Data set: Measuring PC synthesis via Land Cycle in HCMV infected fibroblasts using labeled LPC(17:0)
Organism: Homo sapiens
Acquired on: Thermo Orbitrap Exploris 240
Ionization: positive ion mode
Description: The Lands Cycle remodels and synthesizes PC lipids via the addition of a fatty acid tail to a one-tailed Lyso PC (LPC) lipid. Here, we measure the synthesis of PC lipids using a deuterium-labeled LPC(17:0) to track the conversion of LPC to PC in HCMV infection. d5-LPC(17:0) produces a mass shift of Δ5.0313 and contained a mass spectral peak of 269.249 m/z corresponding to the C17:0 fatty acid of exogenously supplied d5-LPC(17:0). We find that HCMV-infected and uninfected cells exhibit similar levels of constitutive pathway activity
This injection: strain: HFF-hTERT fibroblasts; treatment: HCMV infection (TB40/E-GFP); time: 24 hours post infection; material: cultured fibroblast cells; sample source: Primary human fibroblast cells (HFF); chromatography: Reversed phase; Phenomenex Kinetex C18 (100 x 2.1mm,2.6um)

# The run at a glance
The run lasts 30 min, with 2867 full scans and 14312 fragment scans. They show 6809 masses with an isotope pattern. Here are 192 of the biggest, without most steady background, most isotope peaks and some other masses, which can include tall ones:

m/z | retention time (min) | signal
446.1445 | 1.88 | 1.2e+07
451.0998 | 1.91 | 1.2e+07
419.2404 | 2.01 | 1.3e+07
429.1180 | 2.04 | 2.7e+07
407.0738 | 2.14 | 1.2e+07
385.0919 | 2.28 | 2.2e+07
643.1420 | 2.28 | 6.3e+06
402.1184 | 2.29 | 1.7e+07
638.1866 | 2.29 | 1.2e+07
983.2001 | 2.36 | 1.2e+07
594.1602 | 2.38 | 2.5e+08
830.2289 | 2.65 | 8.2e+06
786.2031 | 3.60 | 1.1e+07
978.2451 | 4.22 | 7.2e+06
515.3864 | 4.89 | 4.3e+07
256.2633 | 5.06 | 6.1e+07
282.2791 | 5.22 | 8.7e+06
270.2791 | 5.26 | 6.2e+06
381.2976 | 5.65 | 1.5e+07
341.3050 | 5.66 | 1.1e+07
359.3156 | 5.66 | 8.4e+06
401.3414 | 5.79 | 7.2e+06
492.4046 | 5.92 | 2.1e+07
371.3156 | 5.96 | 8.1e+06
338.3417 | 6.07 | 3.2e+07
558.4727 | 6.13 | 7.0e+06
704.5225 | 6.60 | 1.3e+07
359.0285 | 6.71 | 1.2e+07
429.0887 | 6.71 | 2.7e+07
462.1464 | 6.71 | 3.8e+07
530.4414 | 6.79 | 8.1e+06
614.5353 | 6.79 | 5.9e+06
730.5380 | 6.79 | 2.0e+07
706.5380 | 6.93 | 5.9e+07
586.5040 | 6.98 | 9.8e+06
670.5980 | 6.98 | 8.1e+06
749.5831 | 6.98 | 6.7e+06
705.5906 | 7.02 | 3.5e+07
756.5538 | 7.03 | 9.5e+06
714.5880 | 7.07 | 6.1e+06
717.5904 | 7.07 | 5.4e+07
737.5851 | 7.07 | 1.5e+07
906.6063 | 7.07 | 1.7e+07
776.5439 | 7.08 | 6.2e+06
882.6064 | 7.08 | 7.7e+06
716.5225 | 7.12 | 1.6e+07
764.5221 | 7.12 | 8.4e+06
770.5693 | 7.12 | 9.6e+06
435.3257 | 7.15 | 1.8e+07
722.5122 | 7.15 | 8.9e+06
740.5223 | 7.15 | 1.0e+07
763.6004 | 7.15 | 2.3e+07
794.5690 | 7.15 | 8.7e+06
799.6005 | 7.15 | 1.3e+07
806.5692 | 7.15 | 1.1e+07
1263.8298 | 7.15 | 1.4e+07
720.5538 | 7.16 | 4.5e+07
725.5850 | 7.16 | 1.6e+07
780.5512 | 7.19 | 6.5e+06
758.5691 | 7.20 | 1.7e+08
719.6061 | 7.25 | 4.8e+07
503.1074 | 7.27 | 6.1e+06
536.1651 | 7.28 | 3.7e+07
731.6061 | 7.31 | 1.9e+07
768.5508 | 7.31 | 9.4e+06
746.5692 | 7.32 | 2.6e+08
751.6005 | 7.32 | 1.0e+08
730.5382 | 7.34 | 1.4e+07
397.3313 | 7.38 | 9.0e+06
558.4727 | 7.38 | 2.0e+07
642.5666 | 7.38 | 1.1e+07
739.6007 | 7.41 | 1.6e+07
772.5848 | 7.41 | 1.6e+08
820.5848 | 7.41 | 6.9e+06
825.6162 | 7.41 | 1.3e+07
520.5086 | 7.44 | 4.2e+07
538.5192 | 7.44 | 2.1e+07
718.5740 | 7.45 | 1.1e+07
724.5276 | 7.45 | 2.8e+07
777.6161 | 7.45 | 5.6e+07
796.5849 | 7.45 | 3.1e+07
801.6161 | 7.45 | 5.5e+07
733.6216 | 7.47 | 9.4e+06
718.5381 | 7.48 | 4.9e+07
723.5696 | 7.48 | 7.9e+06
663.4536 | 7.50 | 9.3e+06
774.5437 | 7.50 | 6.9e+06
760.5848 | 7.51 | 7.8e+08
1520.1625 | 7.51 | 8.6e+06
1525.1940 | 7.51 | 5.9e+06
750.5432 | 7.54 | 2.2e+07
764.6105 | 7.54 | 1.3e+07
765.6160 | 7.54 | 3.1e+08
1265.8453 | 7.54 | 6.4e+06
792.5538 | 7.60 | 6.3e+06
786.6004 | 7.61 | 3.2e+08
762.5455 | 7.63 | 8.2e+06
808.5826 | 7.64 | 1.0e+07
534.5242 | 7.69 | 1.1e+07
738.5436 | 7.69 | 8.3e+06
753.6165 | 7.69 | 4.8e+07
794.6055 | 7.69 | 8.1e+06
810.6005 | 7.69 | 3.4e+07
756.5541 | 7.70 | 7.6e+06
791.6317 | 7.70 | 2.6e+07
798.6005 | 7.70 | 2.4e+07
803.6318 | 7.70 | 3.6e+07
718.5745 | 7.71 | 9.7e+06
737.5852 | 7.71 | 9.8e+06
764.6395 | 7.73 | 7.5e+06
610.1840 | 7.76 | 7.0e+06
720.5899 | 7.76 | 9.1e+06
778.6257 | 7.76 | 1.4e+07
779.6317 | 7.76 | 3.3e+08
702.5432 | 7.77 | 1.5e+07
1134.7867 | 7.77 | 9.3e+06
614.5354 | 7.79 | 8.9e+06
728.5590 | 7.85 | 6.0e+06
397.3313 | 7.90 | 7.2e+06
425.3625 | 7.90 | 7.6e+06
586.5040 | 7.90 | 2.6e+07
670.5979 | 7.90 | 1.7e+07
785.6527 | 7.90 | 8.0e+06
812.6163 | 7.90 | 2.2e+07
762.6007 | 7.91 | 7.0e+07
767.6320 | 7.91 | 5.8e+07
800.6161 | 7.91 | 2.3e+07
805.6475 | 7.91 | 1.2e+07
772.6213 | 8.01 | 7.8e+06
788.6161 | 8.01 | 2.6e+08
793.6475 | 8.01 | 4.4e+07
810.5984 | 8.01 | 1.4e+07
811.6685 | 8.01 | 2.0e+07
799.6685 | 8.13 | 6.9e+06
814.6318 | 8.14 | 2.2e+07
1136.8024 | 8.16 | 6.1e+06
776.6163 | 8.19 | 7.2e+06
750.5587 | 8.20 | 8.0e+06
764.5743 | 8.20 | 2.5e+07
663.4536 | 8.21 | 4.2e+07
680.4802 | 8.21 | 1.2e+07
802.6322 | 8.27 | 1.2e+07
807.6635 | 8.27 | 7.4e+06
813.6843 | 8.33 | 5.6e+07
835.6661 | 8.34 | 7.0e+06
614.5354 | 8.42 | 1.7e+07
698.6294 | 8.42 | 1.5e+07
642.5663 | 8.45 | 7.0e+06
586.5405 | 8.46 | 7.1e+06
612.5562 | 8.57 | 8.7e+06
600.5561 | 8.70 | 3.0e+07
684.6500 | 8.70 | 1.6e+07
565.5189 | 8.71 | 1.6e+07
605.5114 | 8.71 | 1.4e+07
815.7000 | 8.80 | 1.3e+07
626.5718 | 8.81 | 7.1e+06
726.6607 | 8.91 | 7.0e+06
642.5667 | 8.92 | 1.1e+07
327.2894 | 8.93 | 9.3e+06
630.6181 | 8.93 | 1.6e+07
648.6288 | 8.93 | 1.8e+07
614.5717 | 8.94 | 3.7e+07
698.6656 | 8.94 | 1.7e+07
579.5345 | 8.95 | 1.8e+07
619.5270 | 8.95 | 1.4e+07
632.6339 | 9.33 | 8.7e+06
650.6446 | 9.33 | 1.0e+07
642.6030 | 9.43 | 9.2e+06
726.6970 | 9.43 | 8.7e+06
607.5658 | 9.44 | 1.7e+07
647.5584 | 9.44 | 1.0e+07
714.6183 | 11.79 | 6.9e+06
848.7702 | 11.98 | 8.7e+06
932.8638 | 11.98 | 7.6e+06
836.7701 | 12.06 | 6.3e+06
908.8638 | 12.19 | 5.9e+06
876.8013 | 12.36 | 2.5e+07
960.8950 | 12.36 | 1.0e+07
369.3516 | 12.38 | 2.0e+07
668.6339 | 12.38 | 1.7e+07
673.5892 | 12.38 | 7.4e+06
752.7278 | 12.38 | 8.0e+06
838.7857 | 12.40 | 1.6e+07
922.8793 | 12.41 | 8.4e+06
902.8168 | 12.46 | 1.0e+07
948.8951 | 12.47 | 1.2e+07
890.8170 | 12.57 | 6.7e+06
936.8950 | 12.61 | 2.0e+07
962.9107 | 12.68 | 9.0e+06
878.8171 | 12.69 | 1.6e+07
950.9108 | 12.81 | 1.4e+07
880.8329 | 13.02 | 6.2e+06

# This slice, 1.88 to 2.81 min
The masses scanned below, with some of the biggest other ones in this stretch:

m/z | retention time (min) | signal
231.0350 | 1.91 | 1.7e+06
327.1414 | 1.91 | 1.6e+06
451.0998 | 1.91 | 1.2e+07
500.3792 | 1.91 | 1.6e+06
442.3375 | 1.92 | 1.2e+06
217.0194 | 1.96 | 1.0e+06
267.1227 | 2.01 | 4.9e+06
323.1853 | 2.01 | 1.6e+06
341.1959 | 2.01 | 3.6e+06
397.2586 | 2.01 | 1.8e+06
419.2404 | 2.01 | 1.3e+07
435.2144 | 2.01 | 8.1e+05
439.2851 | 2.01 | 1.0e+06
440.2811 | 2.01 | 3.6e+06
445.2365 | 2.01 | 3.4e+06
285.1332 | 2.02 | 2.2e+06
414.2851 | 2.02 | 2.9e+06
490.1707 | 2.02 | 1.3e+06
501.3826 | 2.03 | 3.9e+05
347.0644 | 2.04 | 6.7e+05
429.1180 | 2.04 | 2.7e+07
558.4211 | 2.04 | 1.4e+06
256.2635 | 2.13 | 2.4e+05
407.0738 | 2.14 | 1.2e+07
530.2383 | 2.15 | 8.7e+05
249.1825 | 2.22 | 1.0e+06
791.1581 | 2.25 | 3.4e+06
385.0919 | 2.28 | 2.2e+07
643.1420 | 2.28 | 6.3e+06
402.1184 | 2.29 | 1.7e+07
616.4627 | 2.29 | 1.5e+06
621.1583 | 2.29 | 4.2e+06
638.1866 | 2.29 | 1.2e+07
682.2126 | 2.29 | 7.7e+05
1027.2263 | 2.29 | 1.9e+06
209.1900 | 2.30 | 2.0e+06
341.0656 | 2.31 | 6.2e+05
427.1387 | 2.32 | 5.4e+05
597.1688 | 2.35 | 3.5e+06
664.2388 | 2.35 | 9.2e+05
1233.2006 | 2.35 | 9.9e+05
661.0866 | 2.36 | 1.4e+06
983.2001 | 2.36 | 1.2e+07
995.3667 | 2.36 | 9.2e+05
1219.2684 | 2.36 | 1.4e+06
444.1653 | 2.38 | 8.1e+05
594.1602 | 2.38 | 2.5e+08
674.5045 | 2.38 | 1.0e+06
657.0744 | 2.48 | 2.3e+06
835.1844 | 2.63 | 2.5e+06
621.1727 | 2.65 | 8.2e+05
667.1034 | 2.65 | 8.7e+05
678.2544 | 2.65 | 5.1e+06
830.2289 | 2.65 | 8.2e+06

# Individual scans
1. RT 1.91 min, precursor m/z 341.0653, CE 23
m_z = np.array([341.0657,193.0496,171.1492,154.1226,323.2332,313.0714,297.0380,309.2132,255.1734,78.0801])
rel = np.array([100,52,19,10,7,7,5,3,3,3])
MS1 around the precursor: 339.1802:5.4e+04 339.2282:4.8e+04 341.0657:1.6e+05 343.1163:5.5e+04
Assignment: The ion is C18H13O7+. This scan alone may not settle the call.
Possible structures for C18H14O8 [M+H-H2O]+ (probability): O=C(O)c1ccccc1C(=O)OCCOC(=O)c1ccccc1C(=O)O (0.31); none of these (0.69)
Peak formulas, by exact mass: 193.0496 C10H9O4+; 313.0714 C17H13O6+; 341.0657 C18H13O7+ (precursor)

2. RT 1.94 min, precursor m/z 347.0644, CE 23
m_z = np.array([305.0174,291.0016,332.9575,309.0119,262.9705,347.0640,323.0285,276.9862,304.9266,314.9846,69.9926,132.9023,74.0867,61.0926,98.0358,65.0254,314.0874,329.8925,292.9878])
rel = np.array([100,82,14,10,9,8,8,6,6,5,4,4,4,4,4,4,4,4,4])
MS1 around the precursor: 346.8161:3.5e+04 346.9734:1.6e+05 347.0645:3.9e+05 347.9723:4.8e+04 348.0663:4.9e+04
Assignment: Losses from the precursor: C3H6 to 305.0174, C4H8 to 291.0016. Formula candidates: C12H16N2O8P+, score 0.10. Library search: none.

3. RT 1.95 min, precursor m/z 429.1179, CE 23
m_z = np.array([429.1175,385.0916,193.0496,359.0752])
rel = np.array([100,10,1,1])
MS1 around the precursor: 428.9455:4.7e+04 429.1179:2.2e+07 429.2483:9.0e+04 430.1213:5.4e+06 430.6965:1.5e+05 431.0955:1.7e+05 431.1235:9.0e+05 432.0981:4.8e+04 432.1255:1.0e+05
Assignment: Best ion formula, uncertain: C22H21O9+.
Peak formulas, by exact mass: 193.0496 C10H9O4+; 359.0752 C18H15O8+; 385.0916 C20H17O8+; 429.1175 C22H21O9+ (precursor)

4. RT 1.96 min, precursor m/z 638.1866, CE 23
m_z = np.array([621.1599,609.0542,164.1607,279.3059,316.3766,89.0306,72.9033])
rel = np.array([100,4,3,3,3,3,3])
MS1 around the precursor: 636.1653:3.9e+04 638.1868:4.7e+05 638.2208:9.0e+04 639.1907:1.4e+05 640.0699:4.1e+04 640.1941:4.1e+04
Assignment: Losses from the precursor: NH3 to 621.1599. Formula candidates: C32H32NO13+, score 0.68. The first would be C32H28O13 as [M+NH4]+. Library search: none.

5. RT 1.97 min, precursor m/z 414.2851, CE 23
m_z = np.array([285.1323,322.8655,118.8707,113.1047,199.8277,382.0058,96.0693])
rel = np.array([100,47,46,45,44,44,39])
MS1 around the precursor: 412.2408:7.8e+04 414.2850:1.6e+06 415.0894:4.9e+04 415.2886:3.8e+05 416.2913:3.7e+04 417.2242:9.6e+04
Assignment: Best ion formula, uncertain: C22H40NO6+. Another ion of the same compound would help confirm this.

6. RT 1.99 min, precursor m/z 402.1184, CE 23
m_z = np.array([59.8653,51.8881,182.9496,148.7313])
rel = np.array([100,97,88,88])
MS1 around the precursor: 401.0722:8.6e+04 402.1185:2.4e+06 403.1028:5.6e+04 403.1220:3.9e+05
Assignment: Best ion formula, uncertain: C20H20NO8+. Another ion of the same compound would help confirm this. Some main peaks are unassigned, so the spectrum may be mixed.

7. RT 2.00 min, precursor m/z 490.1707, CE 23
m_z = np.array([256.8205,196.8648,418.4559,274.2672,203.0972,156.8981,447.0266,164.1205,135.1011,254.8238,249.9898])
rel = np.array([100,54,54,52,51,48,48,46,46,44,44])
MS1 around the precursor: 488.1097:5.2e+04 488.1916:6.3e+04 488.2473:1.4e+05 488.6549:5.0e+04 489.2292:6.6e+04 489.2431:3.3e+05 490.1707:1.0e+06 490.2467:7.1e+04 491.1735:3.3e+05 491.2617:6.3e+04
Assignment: Best ion formula, uncertain: C24H28NO10+. Another ion of the same compound would help confirm this.

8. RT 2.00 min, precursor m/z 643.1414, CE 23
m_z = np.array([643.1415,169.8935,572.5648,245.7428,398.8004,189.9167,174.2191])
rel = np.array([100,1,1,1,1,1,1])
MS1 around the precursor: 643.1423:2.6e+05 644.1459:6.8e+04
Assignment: Reads as inorganic or metal-containing ion.

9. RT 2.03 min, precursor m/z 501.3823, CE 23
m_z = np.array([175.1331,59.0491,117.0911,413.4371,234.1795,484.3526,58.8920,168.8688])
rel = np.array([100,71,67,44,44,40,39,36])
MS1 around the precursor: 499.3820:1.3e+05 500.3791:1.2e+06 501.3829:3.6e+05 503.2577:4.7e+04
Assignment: [M+NH4]+ of C24H50O9, probably PPG (8), CC(O)COC(C)COC(C)COC(C)COC(C)COC(C)COC(C)COC(C)CO. Class: Organooxygen compounds. What was isolated is the M+1 isotope of that ion.

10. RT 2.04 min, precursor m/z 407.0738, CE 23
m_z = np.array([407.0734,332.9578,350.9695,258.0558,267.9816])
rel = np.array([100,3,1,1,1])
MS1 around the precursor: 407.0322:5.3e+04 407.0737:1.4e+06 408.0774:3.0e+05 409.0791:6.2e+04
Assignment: Best ion formula, uncertain: C20H16NaO8+. Another ion of the same compound would help confirm this.

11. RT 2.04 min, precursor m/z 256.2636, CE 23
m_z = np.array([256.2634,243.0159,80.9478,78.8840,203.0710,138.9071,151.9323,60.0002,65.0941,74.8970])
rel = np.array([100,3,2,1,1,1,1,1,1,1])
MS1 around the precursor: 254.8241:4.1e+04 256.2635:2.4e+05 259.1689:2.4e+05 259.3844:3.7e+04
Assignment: Best ion formula, uncertain: C16H34NO+. This scan alone may not settle the call.

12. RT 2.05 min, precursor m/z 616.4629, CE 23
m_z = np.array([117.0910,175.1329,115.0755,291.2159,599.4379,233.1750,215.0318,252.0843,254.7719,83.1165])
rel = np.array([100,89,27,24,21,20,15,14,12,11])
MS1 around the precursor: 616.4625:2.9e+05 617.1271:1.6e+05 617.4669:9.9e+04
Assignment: PPG (10), CC(O)COC(C)COC(C)COC(C)COC(C)COC(C)COC(C)COC(C)COC(C)COC(C)CO or a close isomer (C30H62O11, [M+NH4]+).
Possible structures for C30H62O11 [M+NH4]+ (probability): PPG (10), CC(O)COC(C)COC(C)COC(C)COC(C)COC(C)COC(C)COC(C)COC(C)COC(C)CO (0.46); CC(O)COC(C)COC(C)COC(C)COC(C)COCC(C)OCC(C)OCC(C)OCC(C)OCC(C)O (0.10); none of these (0.44)
Peak formulas, by exact mass: 115.0755 C6H11O2+; 117.0910 C6H13O2+; 175.1329 C9H19O3+; 233.1750 C12H25O4+; 291.2159 C15H31O5+; 599.4379 C30H63O11+

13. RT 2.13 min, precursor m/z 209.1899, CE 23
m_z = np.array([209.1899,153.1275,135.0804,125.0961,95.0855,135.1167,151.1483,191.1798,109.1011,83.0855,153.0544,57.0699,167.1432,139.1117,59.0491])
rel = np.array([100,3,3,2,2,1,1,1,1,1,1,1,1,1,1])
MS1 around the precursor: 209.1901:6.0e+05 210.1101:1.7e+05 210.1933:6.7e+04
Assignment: The ion is C14H25O+.
Peak formulas, by exact mass: 57.0699 C4H9+; 59.0491 C3H7O+; 83.0855 C6H11+; 95.0855 C7H11+; 109.1011 C8H13+; 125.0961 C8H13O+; 135.1167 C10H15+; 139.1117 C9H15O+; 151.1483 C11H19+; 153.1275 C10H17O+; 167.1432 C11H19O+; 191.1798 C14H23+; 209.1899 C14H25O+ (precursor)

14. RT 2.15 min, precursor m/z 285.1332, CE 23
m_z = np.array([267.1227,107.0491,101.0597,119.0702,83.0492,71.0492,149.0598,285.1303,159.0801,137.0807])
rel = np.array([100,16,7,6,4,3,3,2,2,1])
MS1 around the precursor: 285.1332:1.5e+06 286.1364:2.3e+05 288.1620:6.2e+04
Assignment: Appears at about the same time as scan 5, whose fragments include this mass, so it may be a piece formed before the scan. Without that clue: Likely formula C14H20O6 ([M+H]+, ion C14H21O6+).
Possible structures for C14H20O6 [M+H]+ (probability): O=C(CCc1ccc(O)cc1)OCC(CO)(CO)CO (in silico) (0.21); none of these (0.79)
Peak formulas, by exact mass: 83.0492 C5H7O+; 101.0597 C5H9O2+; 107.0491 C7H7O+; 119.0702 C5H11O3+; 267.1227 C14H19O5+; 285.1303 C14H21O6+ (precursor)

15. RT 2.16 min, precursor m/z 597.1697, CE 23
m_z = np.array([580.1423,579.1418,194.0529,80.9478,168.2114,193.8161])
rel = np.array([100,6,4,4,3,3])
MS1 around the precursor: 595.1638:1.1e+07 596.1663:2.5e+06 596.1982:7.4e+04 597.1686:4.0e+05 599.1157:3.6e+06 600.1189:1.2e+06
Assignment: Losses from the precursor: NH3 to 580.1423. Formula candidates: C27H30N2NaO12+, score 0.18; C33H29N2O7S+, score 0.18. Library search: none.

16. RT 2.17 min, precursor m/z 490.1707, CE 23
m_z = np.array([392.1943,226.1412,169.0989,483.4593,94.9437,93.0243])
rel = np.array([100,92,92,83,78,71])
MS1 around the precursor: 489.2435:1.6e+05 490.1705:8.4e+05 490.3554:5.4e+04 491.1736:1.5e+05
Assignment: Best ion formula, uncertain: C24H28NO10+. Another ion of the same compound would help confirm this.

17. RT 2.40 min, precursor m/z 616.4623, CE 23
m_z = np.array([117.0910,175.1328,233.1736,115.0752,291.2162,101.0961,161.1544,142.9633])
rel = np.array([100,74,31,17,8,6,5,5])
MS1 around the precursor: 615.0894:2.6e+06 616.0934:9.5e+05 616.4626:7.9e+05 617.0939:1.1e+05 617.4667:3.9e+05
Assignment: PPG (10), CC(O)COC(C)COC(C)COC(C)COC(C)COC(C)COC(C)COC(C)COC(C)COC(C)CO or a close isomer (C30H62O11, [M+NH4]+). Class: Organooxygen compounds.
Possible structures for C30H62O11 [M+NH4]+ (probability): PPG (10), CC(O)COC(C)COC(C)COC(C)COC(C)COC(C)COC(C)COC(C)COC(C)COC(C)CO (0.47); CC(O)COC(C)COC(C)COC(C)COC(C)COCC(C)OCC(C)OCC(C)OCC(C)OCC(C)O (0.10); none of these (0.43)
Peak formulas, by exact mass: 101.0961 C6H13O+; 115.0752 C6H11O2+; 117.0910 C6H13O2+; 161.1544 C9H21O2+; 175.1328 C9H19O3+; 291.2162 C15H31O5+

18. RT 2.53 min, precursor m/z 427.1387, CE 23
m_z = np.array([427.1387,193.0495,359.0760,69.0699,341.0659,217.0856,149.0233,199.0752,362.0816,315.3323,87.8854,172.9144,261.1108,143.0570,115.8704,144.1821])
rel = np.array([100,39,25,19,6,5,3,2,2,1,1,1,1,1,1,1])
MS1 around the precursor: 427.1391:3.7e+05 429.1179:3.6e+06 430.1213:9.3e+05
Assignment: Best ion formula, uncertain: C23H23O8+.
Peak formulas, by exact mass: 69.0699 C5H9+; 149.0233 C8H5O3+; 193.0495 C10H9O4+; 199.0752 C13H11O2+; 217.0856 C13H13O3+; 341.0659 C18H13O7+; 359.0760 C18H15O8+; 427.1387 C23H23O8+ (precursor)

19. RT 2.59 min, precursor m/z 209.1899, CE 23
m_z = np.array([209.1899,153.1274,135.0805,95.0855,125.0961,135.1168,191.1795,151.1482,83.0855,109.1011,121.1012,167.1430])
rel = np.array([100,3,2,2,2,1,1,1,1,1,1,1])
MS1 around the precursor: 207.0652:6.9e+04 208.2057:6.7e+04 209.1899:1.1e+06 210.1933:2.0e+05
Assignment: The ion is C14H25O+.
Peak formulas, by exact mass: 83.0855 C6H11+; 95.0855 C7H11+; 109.1011 C8H13+; 121.1012 C9H13+; 125.0961 C8H13O+; 135.1168 C10H15+; 151.1482 C11H19+; 153.1274 C10H17O+; 167.1430 C11H19O+; 191.1795 C14H23+; 209.1899 C14H25O+ (precursor)

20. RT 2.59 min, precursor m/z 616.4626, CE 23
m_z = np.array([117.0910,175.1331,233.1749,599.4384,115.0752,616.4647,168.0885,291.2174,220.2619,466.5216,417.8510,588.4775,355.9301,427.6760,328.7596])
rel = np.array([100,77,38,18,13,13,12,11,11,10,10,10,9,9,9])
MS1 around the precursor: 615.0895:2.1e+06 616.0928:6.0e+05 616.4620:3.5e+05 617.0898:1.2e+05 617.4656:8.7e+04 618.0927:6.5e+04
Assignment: PPG (10), CC(O)COC(C)COC(C)COC(C)COC(C)COC(C)COC(C)COC(C)COC(C)COC(C)CO or a close isomer (C30H62O11, [M+NH4]+). Class: Organooxygen compounds.
Possible structures for C30H62O11 [M+NH4]+ (probability): PPG (10), CC(O)COC(C)COC(C)COC(C)COC(C)COC(C)COC(C)COC(C)COC(C)COC(C)CO (0.46); CC(O)COC(C)COC(C)COC(C)COC(C)COCC(C)OCC(C)OCC(C)OCC(C)OCC(C)O (0.10); none of these (0.44)
Peak formulas, by exact mass: 115.0752 C6H11O2+; 117.0910 C6H13O2+; 175.1331 C9H19O3+; 233.1749 C12H25O4+; 291.2174 C15H31O5+; 616.4647 C30H66NO11+ (precursor)

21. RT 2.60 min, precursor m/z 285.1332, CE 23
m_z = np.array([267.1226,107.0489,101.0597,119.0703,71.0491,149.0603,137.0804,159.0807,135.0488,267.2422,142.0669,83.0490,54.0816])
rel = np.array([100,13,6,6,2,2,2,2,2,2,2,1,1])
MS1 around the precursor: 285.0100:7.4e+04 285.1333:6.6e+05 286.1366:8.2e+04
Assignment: This mass peaks at the same time as that of scan 5, which has this ion among its fragments, so it may be a piece formed before the scan. Without that clue: Likely formula C14H20O6 ([M+H]+, ion C14H21O6+). Class: Fatty Acyls.
Possible structures for C14H20O6 [M+H]+ (probability): O=C(CCc1ccc(O)cc1)OCC(CO)(CO)CO (in silico) (0.21); none of these (0.79)
Peak formulas, by exact mass: 101.0597 C5H9O2+; 107.0489 C7H7O+; 119.0703 C5H11O3+; 267.1226 C14H19O5+

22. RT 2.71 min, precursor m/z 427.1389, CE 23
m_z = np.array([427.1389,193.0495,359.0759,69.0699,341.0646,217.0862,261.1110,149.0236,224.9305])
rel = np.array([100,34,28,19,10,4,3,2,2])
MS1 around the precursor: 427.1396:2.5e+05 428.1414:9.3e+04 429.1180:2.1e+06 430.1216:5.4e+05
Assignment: Best ion formula, uncertain: C23H23O8+.
Peak formulas, by exact mass: 69.0699 C5H9+; 149.0236 C8H5O3+; 193.0495 C10H9O4+; 217.0862 C13H13O3+; 341.0646 C18H13O7+; 359.0759 C18H15O8+; 427.1389 C23H23O8+ (precursor)

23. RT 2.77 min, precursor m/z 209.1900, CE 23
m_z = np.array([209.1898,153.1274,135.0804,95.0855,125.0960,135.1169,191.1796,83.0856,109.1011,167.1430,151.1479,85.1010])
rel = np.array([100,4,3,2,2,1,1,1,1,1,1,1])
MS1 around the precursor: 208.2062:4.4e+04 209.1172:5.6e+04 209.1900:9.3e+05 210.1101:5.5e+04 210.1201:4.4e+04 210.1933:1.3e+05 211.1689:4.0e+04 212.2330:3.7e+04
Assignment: The ion is C14H25O+.
Peak formulas, by exact mass: 83.0856 C6H11+; 85.1010 C6H13+; 95.0855 C7H11+; 109.1011 C8H13+; 125.0960 C8H13O+; 135.1169 C10H15+; 151.1479 C11H19+; 153.1274 C10H17O+; 167.1430 C11H19O+; 191.1796 C14H23+; 209.1898 C14H25O+ (precursor)

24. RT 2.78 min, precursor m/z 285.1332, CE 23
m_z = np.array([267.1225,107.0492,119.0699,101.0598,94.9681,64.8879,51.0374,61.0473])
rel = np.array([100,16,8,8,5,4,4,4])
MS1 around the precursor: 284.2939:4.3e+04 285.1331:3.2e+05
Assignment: This mass peaks at the same time as that of scan 5, which has this ion among its fragments, so it may be a piece formed before the scan. Going by this scan only: Likely formula C14H20O6 ([M+H]+, ion C14H21O6+). Class: Fatty Acyls.
Possible structures for C14H20O6 [M+H]+ (probability): O=C(CCc1ccc(O)cc1)OCC(CO)(CO)CO (in silico) (0.21); none of these (0.79)
Peak formulas, by exact mass: 101.0598 C5H9O2+; 107.0492 C7H7O+; 119.0699 C5H11O3+; 267.1225 C14H19O5+

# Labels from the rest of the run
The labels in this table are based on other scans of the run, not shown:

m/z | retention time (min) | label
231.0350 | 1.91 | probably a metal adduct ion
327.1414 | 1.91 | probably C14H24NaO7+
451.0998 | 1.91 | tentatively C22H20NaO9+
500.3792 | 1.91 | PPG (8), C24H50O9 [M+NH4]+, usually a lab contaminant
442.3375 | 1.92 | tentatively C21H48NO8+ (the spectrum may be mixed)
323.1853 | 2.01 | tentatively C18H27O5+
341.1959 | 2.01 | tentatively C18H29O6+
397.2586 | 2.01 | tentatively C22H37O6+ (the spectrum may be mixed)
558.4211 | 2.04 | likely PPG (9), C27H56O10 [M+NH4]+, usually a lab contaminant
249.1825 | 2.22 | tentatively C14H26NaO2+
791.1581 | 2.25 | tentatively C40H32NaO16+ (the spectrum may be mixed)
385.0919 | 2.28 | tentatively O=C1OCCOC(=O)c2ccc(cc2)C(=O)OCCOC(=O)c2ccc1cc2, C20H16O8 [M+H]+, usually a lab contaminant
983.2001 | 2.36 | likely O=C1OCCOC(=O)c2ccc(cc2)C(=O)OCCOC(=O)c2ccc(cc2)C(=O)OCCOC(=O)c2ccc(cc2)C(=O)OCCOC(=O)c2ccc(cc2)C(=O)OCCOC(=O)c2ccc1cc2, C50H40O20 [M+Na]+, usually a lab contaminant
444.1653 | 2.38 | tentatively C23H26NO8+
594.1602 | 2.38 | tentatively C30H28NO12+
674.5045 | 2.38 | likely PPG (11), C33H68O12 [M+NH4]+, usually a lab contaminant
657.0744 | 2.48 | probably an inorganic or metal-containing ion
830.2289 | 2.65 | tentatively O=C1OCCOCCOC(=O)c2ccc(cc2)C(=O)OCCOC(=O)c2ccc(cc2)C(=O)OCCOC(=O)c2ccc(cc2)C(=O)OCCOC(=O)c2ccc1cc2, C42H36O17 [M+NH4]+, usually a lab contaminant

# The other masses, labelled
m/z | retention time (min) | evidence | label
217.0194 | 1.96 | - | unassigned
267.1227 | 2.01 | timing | probably [M+H-H2O]+ of the molecule that gives 285.1332 (C14H20O6)
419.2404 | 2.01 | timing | probably [M+Na]+ of the molecule that gives 414.2851 (tentatively C22H36O6)
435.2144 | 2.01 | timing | probably [M+K]+ of the molecule that gives 414.2851 (tentatively C22H36O6)
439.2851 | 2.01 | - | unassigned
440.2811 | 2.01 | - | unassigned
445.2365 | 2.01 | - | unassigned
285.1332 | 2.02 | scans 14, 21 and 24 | probably C14H20O6 [M+H]+
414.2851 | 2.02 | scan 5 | tentatively C22H40NO6+, which with 419.2404 and 435.2144 fits [M+NH4]+ of C22H36O6
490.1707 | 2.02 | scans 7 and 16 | tentatively C24H28NO10+
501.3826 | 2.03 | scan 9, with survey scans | probably an isotope peak of 500.3792
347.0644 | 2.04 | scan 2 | unassigned
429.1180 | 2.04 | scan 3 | tentatively C22H21O9+
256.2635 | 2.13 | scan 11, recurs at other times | tentatively C16H34NO+ (perhaps background, or a peak's tail)
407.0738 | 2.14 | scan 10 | tentatively C20H16NaO8+
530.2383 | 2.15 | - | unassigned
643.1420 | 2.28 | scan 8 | probably an inorganic or metal-containing ion
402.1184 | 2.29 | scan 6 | tentatively C20H20NO8+ (the spectrum may be mixed)
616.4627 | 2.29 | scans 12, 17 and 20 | PPG (10) or an isomer, C30H62O11 [M+NH4]+, usually a lab contaminant
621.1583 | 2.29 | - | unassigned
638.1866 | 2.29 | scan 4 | unassigned
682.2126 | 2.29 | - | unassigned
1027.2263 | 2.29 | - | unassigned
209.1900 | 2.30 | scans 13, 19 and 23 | C14H25O+
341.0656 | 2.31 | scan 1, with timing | C18H13O7+, probably an in-source fragment of the molecule that gives 427.1387 (tentatively C23H23O8+)
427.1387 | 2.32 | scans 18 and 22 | tentatively C23H23O8+
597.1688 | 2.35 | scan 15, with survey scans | probably an isotope peak of 594.1602
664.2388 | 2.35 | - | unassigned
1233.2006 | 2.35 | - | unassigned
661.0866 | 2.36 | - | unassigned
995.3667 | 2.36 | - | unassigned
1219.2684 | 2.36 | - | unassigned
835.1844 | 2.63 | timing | probably [M+Na]+ of the molecule that gives 830.2289 (C42H36O17), usually a lab contaminant
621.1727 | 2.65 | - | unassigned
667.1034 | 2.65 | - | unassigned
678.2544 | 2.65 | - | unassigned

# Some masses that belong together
- At 2.02 min, 2 masses probably come from one molecule, C14H20O6: 285.1332 [M+H]+ and 267.1227 [M+H-H2O]+.
- At 2.02 min, 3 masses probably come from one molecule, C22H36O6: 414.2851 [M+NH4]+, 419.2404 [M+Na]+ and 435.2144 [M+K]+.
- At 2.65 min, 2 masses probably come from one molecule, tentatively O=C1OCCOCCOC(=O)c2ccc(cc2)C(=O)OCCOC(=O)c2ccc(cc2)C(=O)OCCOC(=O)c2ccc(cc2)C(=O)OCCOC(=O)c2ccc1cc2 (C42H36O17), usually a lab contaminant: 830.2289 [M+NH4]+ and 835.1844 [M+Na]+.